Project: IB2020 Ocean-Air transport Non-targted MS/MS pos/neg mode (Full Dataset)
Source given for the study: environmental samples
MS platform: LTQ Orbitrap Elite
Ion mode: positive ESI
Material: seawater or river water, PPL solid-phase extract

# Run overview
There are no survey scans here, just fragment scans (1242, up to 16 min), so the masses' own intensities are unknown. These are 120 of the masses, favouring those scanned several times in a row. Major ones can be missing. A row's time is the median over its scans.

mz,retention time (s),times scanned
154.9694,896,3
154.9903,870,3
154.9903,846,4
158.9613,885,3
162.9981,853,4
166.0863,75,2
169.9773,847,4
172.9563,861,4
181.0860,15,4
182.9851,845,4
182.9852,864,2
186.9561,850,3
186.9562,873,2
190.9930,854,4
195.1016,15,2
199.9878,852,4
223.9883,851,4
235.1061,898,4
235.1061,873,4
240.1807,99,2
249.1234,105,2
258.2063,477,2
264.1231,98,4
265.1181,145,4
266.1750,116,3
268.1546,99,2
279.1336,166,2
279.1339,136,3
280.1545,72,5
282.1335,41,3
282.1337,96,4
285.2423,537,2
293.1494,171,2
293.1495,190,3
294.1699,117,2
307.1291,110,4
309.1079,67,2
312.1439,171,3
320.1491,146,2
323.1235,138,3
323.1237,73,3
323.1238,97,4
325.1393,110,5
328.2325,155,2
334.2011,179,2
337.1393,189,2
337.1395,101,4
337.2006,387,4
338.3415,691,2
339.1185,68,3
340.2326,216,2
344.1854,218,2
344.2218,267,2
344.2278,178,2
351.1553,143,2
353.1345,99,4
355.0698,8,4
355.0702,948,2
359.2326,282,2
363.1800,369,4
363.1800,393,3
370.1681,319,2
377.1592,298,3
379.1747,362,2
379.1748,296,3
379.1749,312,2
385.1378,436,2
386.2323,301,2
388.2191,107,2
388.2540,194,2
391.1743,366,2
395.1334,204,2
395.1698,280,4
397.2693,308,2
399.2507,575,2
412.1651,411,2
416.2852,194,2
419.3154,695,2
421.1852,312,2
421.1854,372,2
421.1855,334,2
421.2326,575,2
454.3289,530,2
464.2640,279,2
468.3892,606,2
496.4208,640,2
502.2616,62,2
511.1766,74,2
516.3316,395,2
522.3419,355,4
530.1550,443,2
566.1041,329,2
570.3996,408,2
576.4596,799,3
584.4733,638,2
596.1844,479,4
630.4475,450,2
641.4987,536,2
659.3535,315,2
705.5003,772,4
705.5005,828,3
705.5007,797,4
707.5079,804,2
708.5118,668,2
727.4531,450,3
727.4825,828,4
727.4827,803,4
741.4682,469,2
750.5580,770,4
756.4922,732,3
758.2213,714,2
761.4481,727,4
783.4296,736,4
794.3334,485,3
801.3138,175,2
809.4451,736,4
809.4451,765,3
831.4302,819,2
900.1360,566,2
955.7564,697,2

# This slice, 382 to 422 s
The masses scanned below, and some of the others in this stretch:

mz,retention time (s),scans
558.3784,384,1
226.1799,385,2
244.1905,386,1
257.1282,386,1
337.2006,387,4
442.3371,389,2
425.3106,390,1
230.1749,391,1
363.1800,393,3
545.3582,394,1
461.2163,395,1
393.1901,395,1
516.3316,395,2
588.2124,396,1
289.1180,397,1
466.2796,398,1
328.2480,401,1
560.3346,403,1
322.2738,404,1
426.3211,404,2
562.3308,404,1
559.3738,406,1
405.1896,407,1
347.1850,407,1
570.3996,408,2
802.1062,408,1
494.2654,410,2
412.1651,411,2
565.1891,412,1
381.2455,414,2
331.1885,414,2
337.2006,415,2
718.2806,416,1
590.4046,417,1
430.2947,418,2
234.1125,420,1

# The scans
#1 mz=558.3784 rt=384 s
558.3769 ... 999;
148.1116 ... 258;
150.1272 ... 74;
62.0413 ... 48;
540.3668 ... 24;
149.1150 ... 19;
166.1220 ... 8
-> Tentative composition C33H52NO6+. Another ion of the same compound would help confirm this. Confidence 0.51.
Annotated peaks:
- 148.1116 C10H14N+
- 150.1272 C10H16N+
- 540.3668 C33H50NO5+ loss of H2O
- 558.3769 C33H52NO6+ precursor

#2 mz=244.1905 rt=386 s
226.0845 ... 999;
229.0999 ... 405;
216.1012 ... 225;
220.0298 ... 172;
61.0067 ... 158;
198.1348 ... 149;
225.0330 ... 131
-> Ion formula C13H26NO3+; adduct and structure open. A better scan would help confirm this.

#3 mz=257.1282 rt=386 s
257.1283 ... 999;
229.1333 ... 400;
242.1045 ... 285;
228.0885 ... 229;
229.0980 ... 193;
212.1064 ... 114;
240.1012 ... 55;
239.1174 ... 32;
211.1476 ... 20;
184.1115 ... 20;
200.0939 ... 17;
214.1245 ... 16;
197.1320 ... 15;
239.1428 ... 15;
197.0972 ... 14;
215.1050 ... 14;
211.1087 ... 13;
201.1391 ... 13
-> Ion formula C15H17N2O2+; adduct and structure open. Confidence 1.00.
Annotated peaks:
- 184.1115 C13H14N+ loss of C2H3NO2
- 212.1064 C14H14NO+ loss of CH3NO
- 228.0885 C13H12N2O2+•
- 229.1333 C14H17N2O+ loss of CO
- 239.1174 C15H15N2O+ loss of H2O
- 240.1012 C15H14NO2+ loss of NH3
- 242.1045 C14H14N2O2+•
- 257.1283 C15H17N2O2+ precursor

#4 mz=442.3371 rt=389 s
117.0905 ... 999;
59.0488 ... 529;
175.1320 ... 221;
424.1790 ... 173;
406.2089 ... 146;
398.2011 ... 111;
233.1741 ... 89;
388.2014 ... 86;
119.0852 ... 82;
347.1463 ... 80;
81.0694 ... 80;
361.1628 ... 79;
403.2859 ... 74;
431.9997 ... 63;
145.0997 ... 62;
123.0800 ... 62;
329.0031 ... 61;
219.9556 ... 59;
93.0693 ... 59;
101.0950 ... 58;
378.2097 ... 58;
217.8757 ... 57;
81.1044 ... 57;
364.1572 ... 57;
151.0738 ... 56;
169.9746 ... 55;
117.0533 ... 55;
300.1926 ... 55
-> Likely PPG (7), CC(O)COC(C)COC(C)COC(C)COC(C)COC(C)COC(C)CO (C21H44O8, [M+NH4]+). Confidence 0.83.
Candidates for C21H44O8 [M+NH4]+, with the chance of each:
- PPG (7), CC(O)COC(C)COC(C)COC(C)COC(C)COC(C)COC(C)CO (83%)
- something else (17%)
Annotated peaks:
- 59.0488 C3H7O+
- 81.0694 C6H9+
- 93.0693 C7H9+
- 101.0950 C6H13O+
- 117.0533 C5H9O3+
- 117.0905 C6H13O2+
- 119.0852 C9H11+
- 123.0800 C8H11O+
- 145.0997 C11H13+
- 175.1320 C9H19O3+
- 233.1741 C12H25O4+

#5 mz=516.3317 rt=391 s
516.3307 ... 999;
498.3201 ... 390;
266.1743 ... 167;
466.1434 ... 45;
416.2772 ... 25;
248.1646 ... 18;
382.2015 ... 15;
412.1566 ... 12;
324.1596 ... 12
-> Tentative composition C30H46NO6+. Confidence 0.78.
Annotated peaks:
- 248.1646 C15H22NO2+
- 266.1743 C15H24NO3+
- 416.2772 C25H38NO4+ loss of C5H8O2
- 498.3201 C30H44NO5+ loss of H2O
- 516.3307 C30H46NO6+ precursor

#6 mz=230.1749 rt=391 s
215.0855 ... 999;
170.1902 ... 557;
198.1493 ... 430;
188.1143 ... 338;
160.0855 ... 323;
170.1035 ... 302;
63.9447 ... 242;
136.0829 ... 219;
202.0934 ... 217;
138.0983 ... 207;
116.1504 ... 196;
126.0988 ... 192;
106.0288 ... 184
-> Ion formula C12H24NO3+; adduct and structure open. A better scan would help confirm this.

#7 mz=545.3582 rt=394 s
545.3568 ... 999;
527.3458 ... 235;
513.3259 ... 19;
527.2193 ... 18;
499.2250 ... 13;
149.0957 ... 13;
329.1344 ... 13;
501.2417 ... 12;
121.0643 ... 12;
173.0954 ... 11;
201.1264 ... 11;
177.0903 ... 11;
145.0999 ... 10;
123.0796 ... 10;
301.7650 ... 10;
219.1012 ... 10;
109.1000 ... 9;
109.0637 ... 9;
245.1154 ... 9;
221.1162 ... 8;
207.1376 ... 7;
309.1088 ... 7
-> Tentative composition C31H49N2O6+. A better scan would help confirm this. Confidence 0.79.
Annotated peaks:
- 121.0643 C8H9O+
- 123.0796 C8H11O+
- 145.0999 C11H13+
- 149.0957 C10H13O+
- 173.0954 C12H13O+
- 177.0903 C11H13O2+
- 201.1264 C14H17O+
- 219.1012 C13H15O3+
- 527.3458 C31H47N2O5+ loss of H2O
- 545.3568 C31H49N2O6+ precursor

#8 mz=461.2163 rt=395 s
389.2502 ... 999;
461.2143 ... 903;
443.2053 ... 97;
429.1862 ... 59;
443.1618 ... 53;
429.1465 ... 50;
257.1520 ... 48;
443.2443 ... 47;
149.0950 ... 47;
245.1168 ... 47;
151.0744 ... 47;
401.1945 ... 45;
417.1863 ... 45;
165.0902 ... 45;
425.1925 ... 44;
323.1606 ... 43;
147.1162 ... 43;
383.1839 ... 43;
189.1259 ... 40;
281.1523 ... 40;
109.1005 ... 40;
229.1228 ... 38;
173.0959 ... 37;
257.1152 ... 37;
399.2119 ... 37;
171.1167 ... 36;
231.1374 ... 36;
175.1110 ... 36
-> Ion formula C25H33O8+; adduct and structure open. A better scan would help confirm this.

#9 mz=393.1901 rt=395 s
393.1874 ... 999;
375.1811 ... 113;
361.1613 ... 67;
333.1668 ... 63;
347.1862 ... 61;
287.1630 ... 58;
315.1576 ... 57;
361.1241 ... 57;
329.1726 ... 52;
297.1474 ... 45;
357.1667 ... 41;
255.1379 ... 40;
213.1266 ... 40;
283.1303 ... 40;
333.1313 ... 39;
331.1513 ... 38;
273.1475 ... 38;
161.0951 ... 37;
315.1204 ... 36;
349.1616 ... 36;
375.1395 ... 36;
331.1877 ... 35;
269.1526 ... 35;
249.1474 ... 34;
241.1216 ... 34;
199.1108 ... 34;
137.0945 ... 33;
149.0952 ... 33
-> Tentative composition C21H29O7+. Confidence 0.87.
Annotated peaks:
- 149.0952 C10H13O+
- 161.0951 C11H13O+
- 199.1108 C14H15O+ loss of C7H14O6
- 213.1266 C15H17O+ loss of C6H12O6
- 241.1216 C16H17O2+ loss of C5H12O5
- 249.1474 C15H21O3+ loss of C6H8O4
- 255.1379 C17H19O2+ loss of C4H10O5
- 269.1526 C18H21O2+ loss of C3H8O5
- 273.1475 C17H21O3+ loss of C4H8O4
- 287.1630 C18H23O3+ loss of C3H6O4
- 297.1474 C19H21O3+
- 315.1576 C19H23O4+ loss of C2H6O3
- 329.1726 C20H25O4+ loss of CH2O2 + H2O
- 333.1313 C18H21O6+ loss of C3H8O
- 393.1874 C21H29O7+ precursor

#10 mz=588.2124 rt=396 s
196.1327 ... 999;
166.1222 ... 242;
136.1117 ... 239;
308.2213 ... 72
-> Candidate ion formulas, none certain: C22H38NO17+ 0.71. Assuming C22H38NO17+: assigned ions: 308.2213 C18H30NO3+, 196.1327 C11H18NO2+, 166.1222 C10H16NO+, 136.1117 C9H14N+. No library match.

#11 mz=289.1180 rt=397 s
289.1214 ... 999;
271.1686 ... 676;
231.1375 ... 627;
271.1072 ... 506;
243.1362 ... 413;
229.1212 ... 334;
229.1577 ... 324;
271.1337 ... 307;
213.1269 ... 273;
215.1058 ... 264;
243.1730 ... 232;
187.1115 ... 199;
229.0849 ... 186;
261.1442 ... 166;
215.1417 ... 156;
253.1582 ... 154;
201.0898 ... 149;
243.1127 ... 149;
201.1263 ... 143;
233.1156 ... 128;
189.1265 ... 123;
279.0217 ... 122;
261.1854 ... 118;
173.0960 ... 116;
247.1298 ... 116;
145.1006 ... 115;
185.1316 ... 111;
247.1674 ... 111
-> Ion formula C15H17N2O4+; adduct and structure open. A better scan would help confirm this.

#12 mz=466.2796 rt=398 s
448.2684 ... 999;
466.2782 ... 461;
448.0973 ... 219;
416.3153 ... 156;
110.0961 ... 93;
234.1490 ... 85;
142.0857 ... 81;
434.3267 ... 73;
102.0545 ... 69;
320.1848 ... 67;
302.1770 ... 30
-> Tentative composition C25H40NO7+. Confidence 0.70.
Annotated peaks:
- 102.0545 C4H8NO2+
- 110.0961 C7H12N+
- 142.0857 C7H12NO2+
- 320.1848 C18H26NO4+ loss of C7H14O3
- 448.2684 C25H38NO6+ loss of H2O
- 466.2782 C25H40NO7+ precursor

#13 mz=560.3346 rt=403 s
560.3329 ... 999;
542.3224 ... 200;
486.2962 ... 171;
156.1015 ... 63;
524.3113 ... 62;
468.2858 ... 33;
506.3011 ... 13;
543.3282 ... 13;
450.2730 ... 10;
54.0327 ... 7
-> Precursor loses H2O to 542.3224, 2 H2O to 524.3113. Candidate ion formulas, none certain: C28H51NO8P+ 0.75; C33H47NNaO5+ 0.24. If right, neutral C28H50NO8P, [M+H]+. Assuming C28H51NO8P+: assigned product ions: 542.3224 C28H49NO7P+, 524.3113 C28H47NO6P+, 506.3011 C28H45NO5P+, 486.2962 C25H45NO6P+, 468.2858 C25H43NO5P+, 156.1015 C8H14NO2+. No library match.

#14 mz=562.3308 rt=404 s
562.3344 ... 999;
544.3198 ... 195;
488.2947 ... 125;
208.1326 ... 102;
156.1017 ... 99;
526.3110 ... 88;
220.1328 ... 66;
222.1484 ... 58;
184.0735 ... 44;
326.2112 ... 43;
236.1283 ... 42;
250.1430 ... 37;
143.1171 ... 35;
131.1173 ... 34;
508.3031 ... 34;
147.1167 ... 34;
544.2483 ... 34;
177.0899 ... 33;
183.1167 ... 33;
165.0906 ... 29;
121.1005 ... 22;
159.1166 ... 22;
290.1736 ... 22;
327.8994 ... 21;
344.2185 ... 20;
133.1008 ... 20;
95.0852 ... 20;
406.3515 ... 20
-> By mass alone: 165.0906 C10H13O2+, 159.1166 C12H15+, 156.1017 C8H14NO2+, 147.1167 C11H15+, 143.1171 C7H15N2O+, 133.1008 C10H13+, 131.1173 C6H15N2O+, 121.1005 C9H13+, 95.0852 C7H11+. No formula scored well. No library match.

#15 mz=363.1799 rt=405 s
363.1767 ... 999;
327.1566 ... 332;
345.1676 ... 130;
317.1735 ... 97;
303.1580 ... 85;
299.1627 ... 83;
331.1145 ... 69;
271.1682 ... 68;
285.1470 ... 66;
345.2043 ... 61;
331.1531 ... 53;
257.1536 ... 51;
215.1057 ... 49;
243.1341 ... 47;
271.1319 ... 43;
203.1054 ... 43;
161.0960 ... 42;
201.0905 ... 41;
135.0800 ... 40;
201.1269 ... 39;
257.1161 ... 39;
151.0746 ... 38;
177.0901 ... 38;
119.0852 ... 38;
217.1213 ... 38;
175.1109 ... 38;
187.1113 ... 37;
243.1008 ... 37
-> C20H27O6+; most likely C20H26O6 as [M+H]+. No structure assigned. Confidence 0.84.
Annotated peaks:
- 119.0852 C9H11+
- 135.0800 C9H11O+
- 151.0746 C9H11O2+
- 161.0960 C11H13O+
- 175.1109 C12H15O+ loss of C8H12O5
- 177.0901 C11H13O2+ loss of C9H14O4
- 187.1113 C13H15O+ loss of C7H12O5
- 201.0905 C13H13O2+ loss of C7H14O4
- 201.1269 C14H17O+ loss of C6H10O5
- 203.1054 C13H15O2+ loss of C7H12O4
- 215.1057 C14H15O2+ loss of C6H12O4
- 217.1213 C14H17O2+ loss of C6H10O4
- 243.1008 C15H15O3+ loss of C5H12O3
- 257.1161 C16H17O3+ loss of C4H10O3
- 257.1536 C17H21O2+ loss of C3H6O4
- 271.1319 C17H19O3+ loss of C3H8O3
- 271.1682 C18H23O2+ loss of C2H4O4
- 285.1470 C18H21O3+ loss of C2H6O3
- 299.1627 C19H23O3+ loss of CH2O2 + H2O
- 303.1580 C18H23O4+ loss of C2H4O2
- 317.1735 C19H25O4+ loss of CH2O2
- 331.1531 C19H23O5+ loss of CH4O
- 345.1676 C20H25O5+ loss of H2O
- 363.1767 C20H27O6+ precursor

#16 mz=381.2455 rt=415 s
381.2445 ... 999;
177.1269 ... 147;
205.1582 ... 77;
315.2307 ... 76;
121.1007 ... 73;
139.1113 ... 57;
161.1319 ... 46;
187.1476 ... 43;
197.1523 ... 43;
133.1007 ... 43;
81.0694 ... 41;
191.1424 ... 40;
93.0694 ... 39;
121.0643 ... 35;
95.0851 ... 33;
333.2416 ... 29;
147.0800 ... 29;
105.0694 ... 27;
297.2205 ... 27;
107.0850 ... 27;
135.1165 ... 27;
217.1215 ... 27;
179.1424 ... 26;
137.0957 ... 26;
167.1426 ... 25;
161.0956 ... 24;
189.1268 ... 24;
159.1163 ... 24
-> Precursor loses CH4S to 333.2416. Candidate ion formulas, none certain: C22H37O3S+ 0.75. Assuming C22H37O3S+: peaks explained: 333.2416 C21H33O3+, 315.2307 C21H31O2+, 297.2205 C21H29O+, 217.1215 C14H17O2+, 205.1582 C14H21O+, 197.1523 C12H21O2+, 191.1424 C13H19O+, 189.1268 C13H17O+, 187.1476 C14H19+, 179.1424 C12H19O+, 177.1269 C12H17O+, 167.1426 C11H19O+, 161.1319 C12H17+, 161.0956 C11H13O+, 159.1163 C12H15+, 147.0800 C10H11O+, 139.1113 C9H15O+, 137.0957 C9H13O+, 135.1165 C10H15+, 133.1007 C10H13+, 121.1007 C9H13+, 121.0643 C8H9O+, 107.0850 C8H11+, 105.0694 C8H9+, 95.0851 C7H11+, 93.0694 C7H9+, 81.0694 C6H9+. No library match.

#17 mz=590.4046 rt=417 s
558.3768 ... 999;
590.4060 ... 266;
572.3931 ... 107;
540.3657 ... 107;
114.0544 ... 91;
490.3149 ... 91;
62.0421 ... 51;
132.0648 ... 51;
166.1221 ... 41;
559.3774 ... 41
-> Ion formula C34H56NO7+; adduct and structure open. Confidence 1.00.
Annotated peaks:
- 114.0544 C5H8NO2+
- 132.0648 C5H10NO3+
- 166.1221 C10H16NO+
- 490.3149 C28H44NO6+ loss of C6H12O
- 540.3657 C33H50NO5+
- 558.3768 C33H52NO6+ loss of CH4O
- 572.3931 C34H54NO6+ loss of H2O
- 590.4060 C34H56NO7+ precursor

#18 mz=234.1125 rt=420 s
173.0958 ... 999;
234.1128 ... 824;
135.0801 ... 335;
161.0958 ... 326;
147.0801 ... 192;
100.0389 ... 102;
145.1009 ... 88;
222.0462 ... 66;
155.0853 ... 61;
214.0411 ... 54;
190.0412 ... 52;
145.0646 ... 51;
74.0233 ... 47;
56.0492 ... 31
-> C13H16NO3+; most likely C13H15NO3 as [M+H]+. No structure assigned. Confidence 0.87.
Annotated peaks:
- 74.0233 C2H4NO2+ loss of C11H12O
- 100.0389 C4H6NO2+ loss of C9H10O
- 135.0801 C9H11O+ loss of C4H5NO2
- 145.0646 C10H9O+ loss of C3H7NO2
- 145.1009 C11H13+ loss of C2H3NO3
- 147.0801 C10H11O+ loss of C3H5NO2
- 155.0853 C12H11+ loss of CH5NO3
- 161.0958 C11H13O+ loss of C2H3NO2
- 173.0958 C12H13O+ loss of CH3NO2
- 234.1128 C13H16NO3+ precursor

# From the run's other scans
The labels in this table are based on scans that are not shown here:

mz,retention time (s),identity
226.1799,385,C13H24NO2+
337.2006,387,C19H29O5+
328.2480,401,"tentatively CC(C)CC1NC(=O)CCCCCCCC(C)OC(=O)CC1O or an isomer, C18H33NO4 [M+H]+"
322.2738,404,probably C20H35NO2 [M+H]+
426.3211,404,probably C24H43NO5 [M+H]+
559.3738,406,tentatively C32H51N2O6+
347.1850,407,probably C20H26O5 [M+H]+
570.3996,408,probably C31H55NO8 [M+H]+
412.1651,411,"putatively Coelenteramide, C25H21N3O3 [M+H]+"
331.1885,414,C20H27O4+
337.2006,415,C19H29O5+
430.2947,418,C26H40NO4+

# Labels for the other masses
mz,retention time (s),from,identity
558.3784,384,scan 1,tentatively C33H52NO6+
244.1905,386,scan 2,probably C13H26NO3+
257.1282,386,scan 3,C15H17N2O2+
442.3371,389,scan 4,"likely PPG (7), C21H44O8 [M+NH4]+, usually a lab contaminant"
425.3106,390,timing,"probably [M+H]+ of the molecule that gives 442.3371 (likely PPG (7)), usually a lab contaminant"
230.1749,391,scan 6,probably C12H24NO3+
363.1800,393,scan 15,probably C20H26O6 [M+H]+
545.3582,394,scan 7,tentatively C31H49N2O6+
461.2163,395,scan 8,probably C25H33O8+
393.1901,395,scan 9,tentatively C21H29O7+
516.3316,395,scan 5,tentatively C30H46NO6+
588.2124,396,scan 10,no label
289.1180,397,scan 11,probably C15H17N2O4+
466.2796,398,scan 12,tentatively C25H40NO7+
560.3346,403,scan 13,no label
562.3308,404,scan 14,no label
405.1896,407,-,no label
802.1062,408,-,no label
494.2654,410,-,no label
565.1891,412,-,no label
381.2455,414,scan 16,no label
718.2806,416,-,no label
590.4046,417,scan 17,C34H56NO7+
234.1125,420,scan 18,probably C13H15NO3 [M+H]+

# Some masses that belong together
- At 389 s, 2 masses probably come from one molecule, likely PPG (7) (C21H44O8), usually a lab contaminant: 442.3371 [M+NH4]+ and 425.3106 [M+H]+.